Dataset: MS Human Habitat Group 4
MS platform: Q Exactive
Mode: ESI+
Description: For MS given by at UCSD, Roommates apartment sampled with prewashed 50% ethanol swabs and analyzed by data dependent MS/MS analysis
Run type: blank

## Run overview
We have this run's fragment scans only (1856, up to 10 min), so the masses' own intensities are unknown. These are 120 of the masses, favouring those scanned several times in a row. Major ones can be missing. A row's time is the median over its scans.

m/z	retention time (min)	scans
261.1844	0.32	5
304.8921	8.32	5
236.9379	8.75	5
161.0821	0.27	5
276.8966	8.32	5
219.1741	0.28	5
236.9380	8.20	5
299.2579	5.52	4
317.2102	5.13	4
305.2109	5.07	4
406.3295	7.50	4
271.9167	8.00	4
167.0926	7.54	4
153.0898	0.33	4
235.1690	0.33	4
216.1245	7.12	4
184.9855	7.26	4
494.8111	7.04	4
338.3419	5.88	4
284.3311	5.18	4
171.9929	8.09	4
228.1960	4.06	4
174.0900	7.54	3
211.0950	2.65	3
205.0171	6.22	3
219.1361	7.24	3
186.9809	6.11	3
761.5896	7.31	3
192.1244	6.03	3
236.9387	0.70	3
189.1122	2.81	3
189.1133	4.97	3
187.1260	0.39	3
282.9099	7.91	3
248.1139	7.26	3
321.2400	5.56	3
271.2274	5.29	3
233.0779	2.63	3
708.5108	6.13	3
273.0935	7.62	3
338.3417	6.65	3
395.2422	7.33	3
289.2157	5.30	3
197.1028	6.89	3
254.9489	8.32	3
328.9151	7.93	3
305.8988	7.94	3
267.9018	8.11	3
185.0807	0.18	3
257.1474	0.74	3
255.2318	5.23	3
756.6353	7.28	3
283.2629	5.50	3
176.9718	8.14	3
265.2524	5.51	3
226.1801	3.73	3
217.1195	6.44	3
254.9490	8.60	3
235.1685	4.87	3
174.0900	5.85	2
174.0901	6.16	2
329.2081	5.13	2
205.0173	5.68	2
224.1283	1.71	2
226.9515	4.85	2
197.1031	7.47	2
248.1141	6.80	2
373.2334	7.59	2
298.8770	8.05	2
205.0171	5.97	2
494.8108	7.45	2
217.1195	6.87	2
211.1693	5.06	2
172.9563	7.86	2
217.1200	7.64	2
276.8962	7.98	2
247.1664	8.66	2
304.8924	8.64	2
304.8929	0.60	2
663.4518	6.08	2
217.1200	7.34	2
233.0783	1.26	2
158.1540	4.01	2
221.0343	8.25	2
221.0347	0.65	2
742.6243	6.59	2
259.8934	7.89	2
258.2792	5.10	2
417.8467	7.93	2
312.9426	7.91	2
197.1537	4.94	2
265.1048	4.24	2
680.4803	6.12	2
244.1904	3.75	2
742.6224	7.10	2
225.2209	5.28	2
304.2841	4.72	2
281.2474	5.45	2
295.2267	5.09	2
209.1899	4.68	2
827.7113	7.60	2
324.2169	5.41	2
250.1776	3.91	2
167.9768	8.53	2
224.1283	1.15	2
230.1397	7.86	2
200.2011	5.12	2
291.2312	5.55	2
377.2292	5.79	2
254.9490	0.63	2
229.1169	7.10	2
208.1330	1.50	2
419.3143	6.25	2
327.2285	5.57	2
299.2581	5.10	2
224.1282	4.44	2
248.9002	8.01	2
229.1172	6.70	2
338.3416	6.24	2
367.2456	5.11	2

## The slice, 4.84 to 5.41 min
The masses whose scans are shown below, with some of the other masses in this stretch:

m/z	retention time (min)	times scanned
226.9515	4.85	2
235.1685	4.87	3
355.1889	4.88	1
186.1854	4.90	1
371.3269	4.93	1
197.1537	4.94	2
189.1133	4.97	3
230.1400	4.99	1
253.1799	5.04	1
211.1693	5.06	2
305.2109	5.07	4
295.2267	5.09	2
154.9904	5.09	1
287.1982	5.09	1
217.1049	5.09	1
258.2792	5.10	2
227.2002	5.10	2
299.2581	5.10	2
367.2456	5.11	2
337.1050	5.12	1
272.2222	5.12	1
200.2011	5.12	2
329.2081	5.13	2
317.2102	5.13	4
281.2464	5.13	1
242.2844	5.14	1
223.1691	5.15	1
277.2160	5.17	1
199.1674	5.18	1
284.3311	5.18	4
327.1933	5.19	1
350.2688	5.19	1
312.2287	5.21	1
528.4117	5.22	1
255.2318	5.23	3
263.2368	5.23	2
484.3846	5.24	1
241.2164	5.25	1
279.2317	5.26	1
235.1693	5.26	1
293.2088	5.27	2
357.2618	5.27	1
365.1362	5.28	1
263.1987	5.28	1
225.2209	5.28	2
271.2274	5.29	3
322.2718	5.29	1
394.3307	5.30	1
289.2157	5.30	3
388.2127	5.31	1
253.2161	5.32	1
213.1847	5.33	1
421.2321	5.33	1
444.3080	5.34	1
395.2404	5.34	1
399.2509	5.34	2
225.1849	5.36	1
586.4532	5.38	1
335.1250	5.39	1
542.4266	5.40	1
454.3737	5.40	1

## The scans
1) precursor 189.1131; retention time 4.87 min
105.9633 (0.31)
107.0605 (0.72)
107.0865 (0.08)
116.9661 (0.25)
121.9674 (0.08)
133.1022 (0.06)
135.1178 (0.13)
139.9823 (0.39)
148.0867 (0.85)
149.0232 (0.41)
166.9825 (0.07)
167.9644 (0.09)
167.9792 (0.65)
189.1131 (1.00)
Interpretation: Tentative composition C10H13N4+. The call may need more than this one scan.

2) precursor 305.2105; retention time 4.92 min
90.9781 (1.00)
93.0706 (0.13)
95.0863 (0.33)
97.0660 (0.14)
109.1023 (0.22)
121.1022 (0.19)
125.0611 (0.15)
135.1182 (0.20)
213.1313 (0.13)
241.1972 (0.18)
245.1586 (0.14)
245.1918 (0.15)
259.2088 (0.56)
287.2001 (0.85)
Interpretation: Mass differences fit H2O to 287.2001. Fragments with one fitting formula: 121.1022 C9H13+, 95.0863 C7H11+, 93.0706 C7H9+.

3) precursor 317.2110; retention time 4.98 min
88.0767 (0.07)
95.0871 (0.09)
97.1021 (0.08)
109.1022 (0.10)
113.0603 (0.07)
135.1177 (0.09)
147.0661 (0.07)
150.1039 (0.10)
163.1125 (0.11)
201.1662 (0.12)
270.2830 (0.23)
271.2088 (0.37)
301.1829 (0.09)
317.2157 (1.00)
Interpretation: Fragments with one fitting formula: 163.1125 C11H15O+, 135.1177 C10H15+, 113.0603 C6H9O2+, 109.1022 C8H13+, 97.1021 C7H13+.

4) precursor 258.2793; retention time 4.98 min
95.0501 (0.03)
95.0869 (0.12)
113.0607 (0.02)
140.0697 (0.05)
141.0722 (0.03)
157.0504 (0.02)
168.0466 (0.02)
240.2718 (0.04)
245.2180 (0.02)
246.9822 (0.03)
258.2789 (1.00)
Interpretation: Tentative composition C16H36NO+. A better scan would help confirm this.

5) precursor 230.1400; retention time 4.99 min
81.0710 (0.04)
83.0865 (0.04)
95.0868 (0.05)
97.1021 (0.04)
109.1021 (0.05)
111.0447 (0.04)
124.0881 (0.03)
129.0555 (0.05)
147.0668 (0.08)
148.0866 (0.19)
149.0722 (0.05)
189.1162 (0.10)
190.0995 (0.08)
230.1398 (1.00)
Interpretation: Tentative composition C12H16N5+.
Annotated peaks:
81.0710 C6H9+
83.0865 C6H11+
95.0868 C7H11+
97.1021 C7H13+
109.1021 C8H13+
124.0881 C6H10N3+
147.0668 C7H7N4+ (loss of C5H9N)
148.0866 C8H10N3+ (loss of C4H6N2)
230.1398 C12H16N5+ precursor

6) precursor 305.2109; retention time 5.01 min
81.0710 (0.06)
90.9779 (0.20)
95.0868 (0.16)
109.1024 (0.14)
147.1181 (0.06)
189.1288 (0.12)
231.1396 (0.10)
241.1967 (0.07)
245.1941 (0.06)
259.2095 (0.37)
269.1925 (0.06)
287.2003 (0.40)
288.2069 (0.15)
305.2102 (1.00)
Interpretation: C19H29O3+; most likely C19H28O3 as [M+H]+. No structure assigned.
Annotated peaks:
81.0710 C6H9+
95.0868 C7H11+
109.1024 C8H13+
147.1181 C11H15+
189.1288 C13H17O+
231.1396 C15H19O2+ (loss of C4H10O)
241.1967 C18H25+ (loss of CH2O2 + H2O)
287.2003 C19H27O2+ (loss of H2O)
305.2102 C19H29O3+ precursor

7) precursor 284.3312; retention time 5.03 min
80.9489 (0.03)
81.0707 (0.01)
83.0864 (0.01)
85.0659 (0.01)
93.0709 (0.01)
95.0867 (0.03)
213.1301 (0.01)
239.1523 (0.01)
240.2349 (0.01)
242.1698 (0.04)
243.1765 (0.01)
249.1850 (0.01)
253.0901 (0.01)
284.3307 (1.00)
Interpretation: Tentative composition C19H42N+. A better scan would help confirm this.

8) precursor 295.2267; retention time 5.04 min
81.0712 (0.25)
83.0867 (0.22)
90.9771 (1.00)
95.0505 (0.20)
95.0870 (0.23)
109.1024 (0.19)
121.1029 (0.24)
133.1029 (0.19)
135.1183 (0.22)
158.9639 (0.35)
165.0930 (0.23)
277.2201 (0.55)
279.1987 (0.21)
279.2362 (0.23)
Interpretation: Ion formula C18H31O3+; adduct and structure open. Some main peaks are unassigned, so the spectrum may be mixed.

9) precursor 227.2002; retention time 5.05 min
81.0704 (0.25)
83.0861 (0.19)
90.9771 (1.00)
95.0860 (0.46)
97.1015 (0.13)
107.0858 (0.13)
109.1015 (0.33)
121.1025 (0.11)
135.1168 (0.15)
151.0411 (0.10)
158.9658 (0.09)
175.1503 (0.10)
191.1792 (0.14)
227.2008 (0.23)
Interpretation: C14H27O2+; most likely C14H26O2 as [M+H]+. No structure assigned.
Annotated peaks:
81.0704 C6H9+
83.0861 C6H11+
95.0860 C7H11+
97.1015 C7H13+
107.0858 C8H11+
109.1015 C8H13+
121.1025 C9H13+
191.1792 C14H23+ (loss of 2 H2O)
227.2008 C14H27O2+ precursor

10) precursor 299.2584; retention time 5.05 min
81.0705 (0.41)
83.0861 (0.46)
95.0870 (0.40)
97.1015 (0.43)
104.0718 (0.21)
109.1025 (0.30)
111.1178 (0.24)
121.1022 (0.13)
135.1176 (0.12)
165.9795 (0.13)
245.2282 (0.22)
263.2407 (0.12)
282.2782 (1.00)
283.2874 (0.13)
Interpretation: Ion formula C18H35O3+; adduct and structure open. A better scan would help confirm this.

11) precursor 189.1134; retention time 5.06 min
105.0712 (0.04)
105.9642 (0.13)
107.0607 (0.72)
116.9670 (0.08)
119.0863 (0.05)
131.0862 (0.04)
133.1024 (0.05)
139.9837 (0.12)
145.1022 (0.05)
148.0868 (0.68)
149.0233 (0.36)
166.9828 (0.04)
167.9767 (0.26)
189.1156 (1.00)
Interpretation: Fragments with one fitting formula: 148.0868 C8H10N3+, 107.0607 C6H7N2+.

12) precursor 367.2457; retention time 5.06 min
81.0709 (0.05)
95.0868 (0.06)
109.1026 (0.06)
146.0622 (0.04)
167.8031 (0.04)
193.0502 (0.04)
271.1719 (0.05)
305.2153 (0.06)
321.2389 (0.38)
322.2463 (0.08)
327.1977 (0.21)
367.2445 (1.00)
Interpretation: Tentative composition C19H36NaO5+. A better scan would help confirm this.

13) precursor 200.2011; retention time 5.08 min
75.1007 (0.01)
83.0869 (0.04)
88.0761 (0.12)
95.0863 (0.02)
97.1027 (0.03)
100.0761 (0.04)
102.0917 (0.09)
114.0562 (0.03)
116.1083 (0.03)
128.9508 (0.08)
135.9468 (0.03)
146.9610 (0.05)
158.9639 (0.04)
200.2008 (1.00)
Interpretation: C12H26NO+; most likely C12H25NO as [M+H]+. No structure assigned.

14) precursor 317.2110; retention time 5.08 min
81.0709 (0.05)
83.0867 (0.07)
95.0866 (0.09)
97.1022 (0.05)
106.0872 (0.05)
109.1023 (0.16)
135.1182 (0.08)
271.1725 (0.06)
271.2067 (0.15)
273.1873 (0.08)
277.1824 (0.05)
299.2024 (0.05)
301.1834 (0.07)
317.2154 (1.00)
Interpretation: Mass differences fit H2O to 299.2024, CH2O2 to 271.2067. Fragments with one fitting formula: 106.0872 C4H12NO2+.

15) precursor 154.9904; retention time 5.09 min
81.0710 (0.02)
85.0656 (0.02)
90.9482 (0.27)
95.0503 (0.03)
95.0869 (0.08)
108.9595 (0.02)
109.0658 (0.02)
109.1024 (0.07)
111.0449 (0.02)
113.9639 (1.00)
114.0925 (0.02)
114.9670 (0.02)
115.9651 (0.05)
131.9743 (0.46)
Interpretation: Probably not a sample metabolite as such: iron adduct ion, FeC4H7N2O+.

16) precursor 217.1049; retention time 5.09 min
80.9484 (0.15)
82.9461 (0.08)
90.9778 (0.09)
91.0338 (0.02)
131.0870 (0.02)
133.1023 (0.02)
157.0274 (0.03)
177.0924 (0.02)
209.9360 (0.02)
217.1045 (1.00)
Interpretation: Likely inorganic or metal-containing ion.

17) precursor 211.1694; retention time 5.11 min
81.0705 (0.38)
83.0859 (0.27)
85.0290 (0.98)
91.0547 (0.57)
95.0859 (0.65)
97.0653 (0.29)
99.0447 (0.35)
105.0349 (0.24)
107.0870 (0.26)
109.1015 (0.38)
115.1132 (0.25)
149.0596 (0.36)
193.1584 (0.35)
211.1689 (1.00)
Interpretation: C13H23O2+; most likely C13H22O2 as [M+H]+. No structure assigned.
Annotated peaks:
81.0705 C6H9+
83.0859 C6H11+
85.0290 C4H5O2+
91.0547 C7H7+
95.0859 C7H11+
97.0653 C6H9O+
99.0447 C5H7O2+
109.1015 C8H13+
193.1584 C13H21O+ (loss of H2O)
211.1689 C13H23O2+ precursor

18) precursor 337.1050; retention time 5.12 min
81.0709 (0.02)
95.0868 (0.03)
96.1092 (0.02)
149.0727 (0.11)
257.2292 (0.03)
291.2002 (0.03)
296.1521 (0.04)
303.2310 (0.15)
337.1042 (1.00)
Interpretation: Tentative composition C18H18NaO5+. A better scan would help confirm this.

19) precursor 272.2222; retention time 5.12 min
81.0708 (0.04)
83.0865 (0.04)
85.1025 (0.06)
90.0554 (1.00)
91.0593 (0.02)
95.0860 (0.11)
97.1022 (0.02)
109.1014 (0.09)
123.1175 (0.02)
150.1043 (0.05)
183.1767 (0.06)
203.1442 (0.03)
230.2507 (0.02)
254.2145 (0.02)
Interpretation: Likely 2-(dodecanoylamino)propanoic acid, CCCCCCCCCCCC(=O)NC(C)C(=O)O or a close isomer (C15H29NO3, [M+H]+).
Possible structures for C15H29NO3 [M+H]+ (probability):
2-(dodecanoylamino)propanoic acid, CCCCCCCCCCCC(=O)NC(C)C(=O)O, p=0.40
N-Dodecanoyl-N-methylglycine, CCCCCCCCCCCC(=O)N(C)CC(=O)O, p=0.17
other, p=0.43
Annotated peaks:
90.0554 C3H8NO2+
95.0860 C7H11+
109.1014 C8H13+

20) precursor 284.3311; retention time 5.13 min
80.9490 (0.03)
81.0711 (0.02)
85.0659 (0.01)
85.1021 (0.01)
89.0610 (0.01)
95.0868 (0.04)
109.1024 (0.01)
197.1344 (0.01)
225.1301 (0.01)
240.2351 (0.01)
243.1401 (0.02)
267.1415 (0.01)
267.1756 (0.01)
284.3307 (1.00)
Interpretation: Tentative composition C19H42N+. A better scan would help confirm this.

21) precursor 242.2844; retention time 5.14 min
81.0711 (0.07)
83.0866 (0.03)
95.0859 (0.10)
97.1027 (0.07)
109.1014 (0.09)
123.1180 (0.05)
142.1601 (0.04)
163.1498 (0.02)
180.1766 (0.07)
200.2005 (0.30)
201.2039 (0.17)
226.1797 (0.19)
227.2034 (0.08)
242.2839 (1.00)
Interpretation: Tentative composition C16H36N+. A better scan would help confirm this.

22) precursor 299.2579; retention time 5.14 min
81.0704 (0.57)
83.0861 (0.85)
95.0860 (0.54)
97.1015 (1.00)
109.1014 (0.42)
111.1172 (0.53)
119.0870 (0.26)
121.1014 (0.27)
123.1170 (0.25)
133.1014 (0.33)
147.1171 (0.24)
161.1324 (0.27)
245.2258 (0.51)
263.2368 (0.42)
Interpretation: C18H35O3+; most likely C18H34O3 as [M+H]+. No structure assigned.
Possible structures for C18H34O3 [M+H]+ (probability):
FA 18:1+1O, CCCCCCCCC1OC1CCCCCCCC(=O)O, p=0.31
10-Oxooctadecanoic acid, CCCCCCCCC(=O)CCCCCCCCC(=O)O, p=0.05
12-Oxooctadecanoic acid, CCCCCCC(=O)CCCCCCCCCCC(=O)O, p=0.04
other, p=0.60
Annotated peaks:
81.0704 C6H9+
83.0861 C6H11+
95.0860 C7H11+
97.1015 C7H13+
109.1014 C8H13+
111.1172 C8H15+
121.1014 C9H13+
123.1170 C9H15+
133.1014 C10H13+
147.1171 C11H15+
161.1324 C12H17+
263.2368 C18H31O+ (loss of 2 H2O)

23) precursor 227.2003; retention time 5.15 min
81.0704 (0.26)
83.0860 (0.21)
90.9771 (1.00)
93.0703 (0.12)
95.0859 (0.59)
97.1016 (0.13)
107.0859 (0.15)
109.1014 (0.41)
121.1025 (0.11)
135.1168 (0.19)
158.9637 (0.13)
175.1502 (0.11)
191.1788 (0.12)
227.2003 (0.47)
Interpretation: C14H27O2+; most likely C14H26O2 as [M+H]+. No structure assigned.
Annotated peaks:
81.0704 C6H9+
83.0860 C6H11+
93.0703 C7H9+
95.0859 C7H11+
97.1016 C7H13+
107.0859 C8H11+
109.1014 C8H13+
121.1025 C9H13+
227.2003 C14H27O2+ precursor

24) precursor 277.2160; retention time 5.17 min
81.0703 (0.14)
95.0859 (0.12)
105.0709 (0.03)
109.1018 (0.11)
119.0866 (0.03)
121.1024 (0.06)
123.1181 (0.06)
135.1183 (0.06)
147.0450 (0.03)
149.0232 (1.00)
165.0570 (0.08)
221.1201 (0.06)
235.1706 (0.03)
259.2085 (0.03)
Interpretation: Ion formula C18H29O2+; adduct and structure open. A better scan would help confirm this. Some main peaks are unassigned, so the spectrum may be mixed.

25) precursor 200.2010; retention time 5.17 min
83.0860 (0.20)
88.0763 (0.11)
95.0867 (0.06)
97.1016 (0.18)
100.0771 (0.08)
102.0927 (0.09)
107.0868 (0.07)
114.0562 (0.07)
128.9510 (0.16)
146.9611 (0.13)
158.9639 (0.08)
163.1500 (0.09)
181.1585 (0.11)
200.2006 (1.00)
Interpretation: C12H26NO+; most likely C12H25NO as [M+H]+. No structure assigned.

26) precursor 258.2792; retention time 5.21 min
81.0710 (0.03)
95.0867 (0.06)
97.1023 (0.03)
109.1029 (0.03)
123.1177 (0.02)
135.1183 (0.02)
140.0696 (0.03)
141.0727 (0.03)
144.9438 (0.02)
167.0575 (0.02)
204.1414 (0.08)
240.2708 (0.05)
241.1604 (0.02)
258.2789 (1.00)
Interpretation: Tentative composition C16H36NO+.

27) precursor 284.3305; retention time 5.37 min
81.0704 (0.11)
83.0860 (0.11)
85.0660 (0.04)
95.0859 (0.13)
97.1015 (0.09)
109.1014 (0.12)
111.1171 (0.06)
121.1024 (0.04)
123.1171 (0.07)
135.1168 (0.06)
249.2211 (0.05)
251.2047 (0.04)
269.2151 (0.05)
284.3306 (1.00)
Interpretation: Tentative composition C19H42N+. A better scan would help confirm this.

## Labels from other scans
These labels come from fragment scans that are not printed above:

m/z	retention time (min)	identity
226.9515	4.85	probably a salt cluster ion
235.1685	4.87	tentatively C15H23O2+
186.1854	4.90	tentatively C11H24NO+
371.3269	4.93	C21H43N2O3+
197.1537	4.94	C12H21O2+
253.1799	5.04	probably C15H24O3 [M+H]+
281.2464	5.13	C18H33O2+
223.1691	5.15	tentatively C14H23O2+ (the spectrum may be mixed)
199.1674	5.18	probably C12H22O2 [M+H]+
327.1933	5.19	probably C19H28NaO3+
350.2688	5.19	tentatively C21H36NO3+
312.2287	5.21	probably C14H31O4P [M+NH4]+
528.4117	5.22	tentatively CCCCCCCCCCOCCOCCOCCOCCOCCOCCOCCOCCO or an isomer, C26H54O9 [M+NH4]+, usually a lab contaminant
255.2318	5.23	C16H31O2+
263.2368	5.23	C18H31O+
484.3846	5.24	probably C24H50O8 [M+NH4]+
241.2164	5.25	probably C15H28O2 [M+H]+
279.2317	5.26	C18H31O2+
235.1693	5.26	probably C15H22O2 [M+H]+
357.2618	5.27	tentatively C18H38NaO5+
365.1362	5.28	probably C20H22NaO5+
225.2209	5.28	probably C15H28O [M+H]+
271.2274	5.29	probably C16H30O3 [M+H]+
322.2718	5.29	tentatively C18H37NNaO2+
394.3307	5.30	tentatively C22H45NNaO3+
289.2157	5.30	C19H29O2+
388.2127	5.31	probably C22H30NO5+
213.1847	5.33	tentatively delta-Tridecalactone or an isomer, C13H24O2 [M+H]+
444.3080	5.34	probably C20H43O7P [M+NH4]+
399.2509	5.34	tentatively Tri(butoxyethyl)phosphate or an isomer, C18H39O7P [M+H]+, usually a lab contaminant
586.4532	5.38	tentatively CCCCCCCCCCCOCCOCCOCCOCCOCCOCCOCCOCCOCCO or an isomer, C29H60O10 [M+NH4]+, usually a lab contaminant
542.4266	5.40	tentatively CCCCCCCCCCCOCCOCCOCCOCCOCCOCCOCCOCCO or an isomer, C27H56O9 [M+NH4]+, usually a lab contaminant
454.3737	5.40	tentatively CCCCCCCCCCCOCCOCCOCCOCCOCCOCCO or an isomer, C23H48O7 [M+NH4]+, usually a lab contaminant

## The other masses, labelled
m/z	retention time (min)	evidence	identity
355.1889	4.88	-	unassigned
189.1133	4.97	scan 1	tentatively C10H13N4+
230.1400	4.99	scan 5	tentatively C12H16N5+
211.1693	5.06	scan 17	probably C13H22O2 [M+H]+
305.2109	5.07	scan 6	probably C19H28O3 [M+H]+
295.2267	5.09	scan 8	probably C18H31O3+ (the spectrum may be mixed)
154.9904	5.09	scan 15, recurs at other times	probably an iron adduct ion (perhaps background, or a peak's tail)
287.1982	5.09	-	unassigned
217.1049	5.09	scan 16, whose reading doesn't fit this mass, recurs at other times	unassigned (perhaps background, or a peak's tail)
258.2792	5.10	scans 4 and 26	tentatively C16H36NO+
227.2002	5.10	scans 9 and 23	probably C14H26O2 [M+H]+
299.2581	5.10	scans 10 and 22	probably C18H34O3 [M+H]+
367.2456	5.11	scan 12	tentatively C19H36NaO5+
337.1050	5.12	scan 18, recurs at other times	tentatively C18H18NaO5+ (perhaps background, or a peak's tail)
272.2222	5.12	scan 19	likely 2-(dodecanoylamino)propanoic acid or an isomer, C15H29NO3 [M+H]+
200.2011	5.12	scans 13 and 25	probably C12H25NO [M+H]+
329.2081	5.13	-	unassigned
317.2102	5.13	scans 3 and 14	unassigned
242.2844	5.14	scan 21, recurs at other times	tentatively C16H36N+ (perhaps background, or a peak's tail)
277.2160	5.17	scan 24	probably C18H29O2+ (the spectrum may be mixed)
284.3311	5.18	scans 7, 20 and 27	tentatively C19H42N+
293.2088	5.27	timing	probably [M+Na]+ of the molecule that gives 271.2274 (C16H30O3)
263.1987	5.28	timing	probably [M+Na]+ of the molecule that gives 241.2164 (C15H28O2)
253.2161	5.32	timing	probably [M+H-H2O]+ of the molecule that gives 271.2274 (C16H30O3)
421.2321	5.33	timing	probably [M+Na]+ of the molecule that gives 399.2509 (tentatively Tri(butoxyethyl)phosphate or an isomer), usually a lab contaminant
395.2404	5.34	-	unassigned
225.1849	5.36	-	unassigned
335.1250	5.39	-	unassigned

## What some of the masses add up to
- At 5.25 min, 2 masses probably come from one molecule, C15H28O2: 241.2164 [M+H]+ and 263.1987 [M+Na]+.
- At 5.29 min, 3 masses probably come from one molecule, C16H30O3: 271.2274 [M+H]+, 293.2088 [M+Na]+ and 253.2161 [M+H-H2O]+.
- At 5.34 min, 2 masses probably come from one molecule, tentatively Tri(butoxyethyl)phosphate or an isomer (C18H39O7P), usually a lab contaminant: 399.2509 [M+H]+ and 421.2321 [M+Na]+.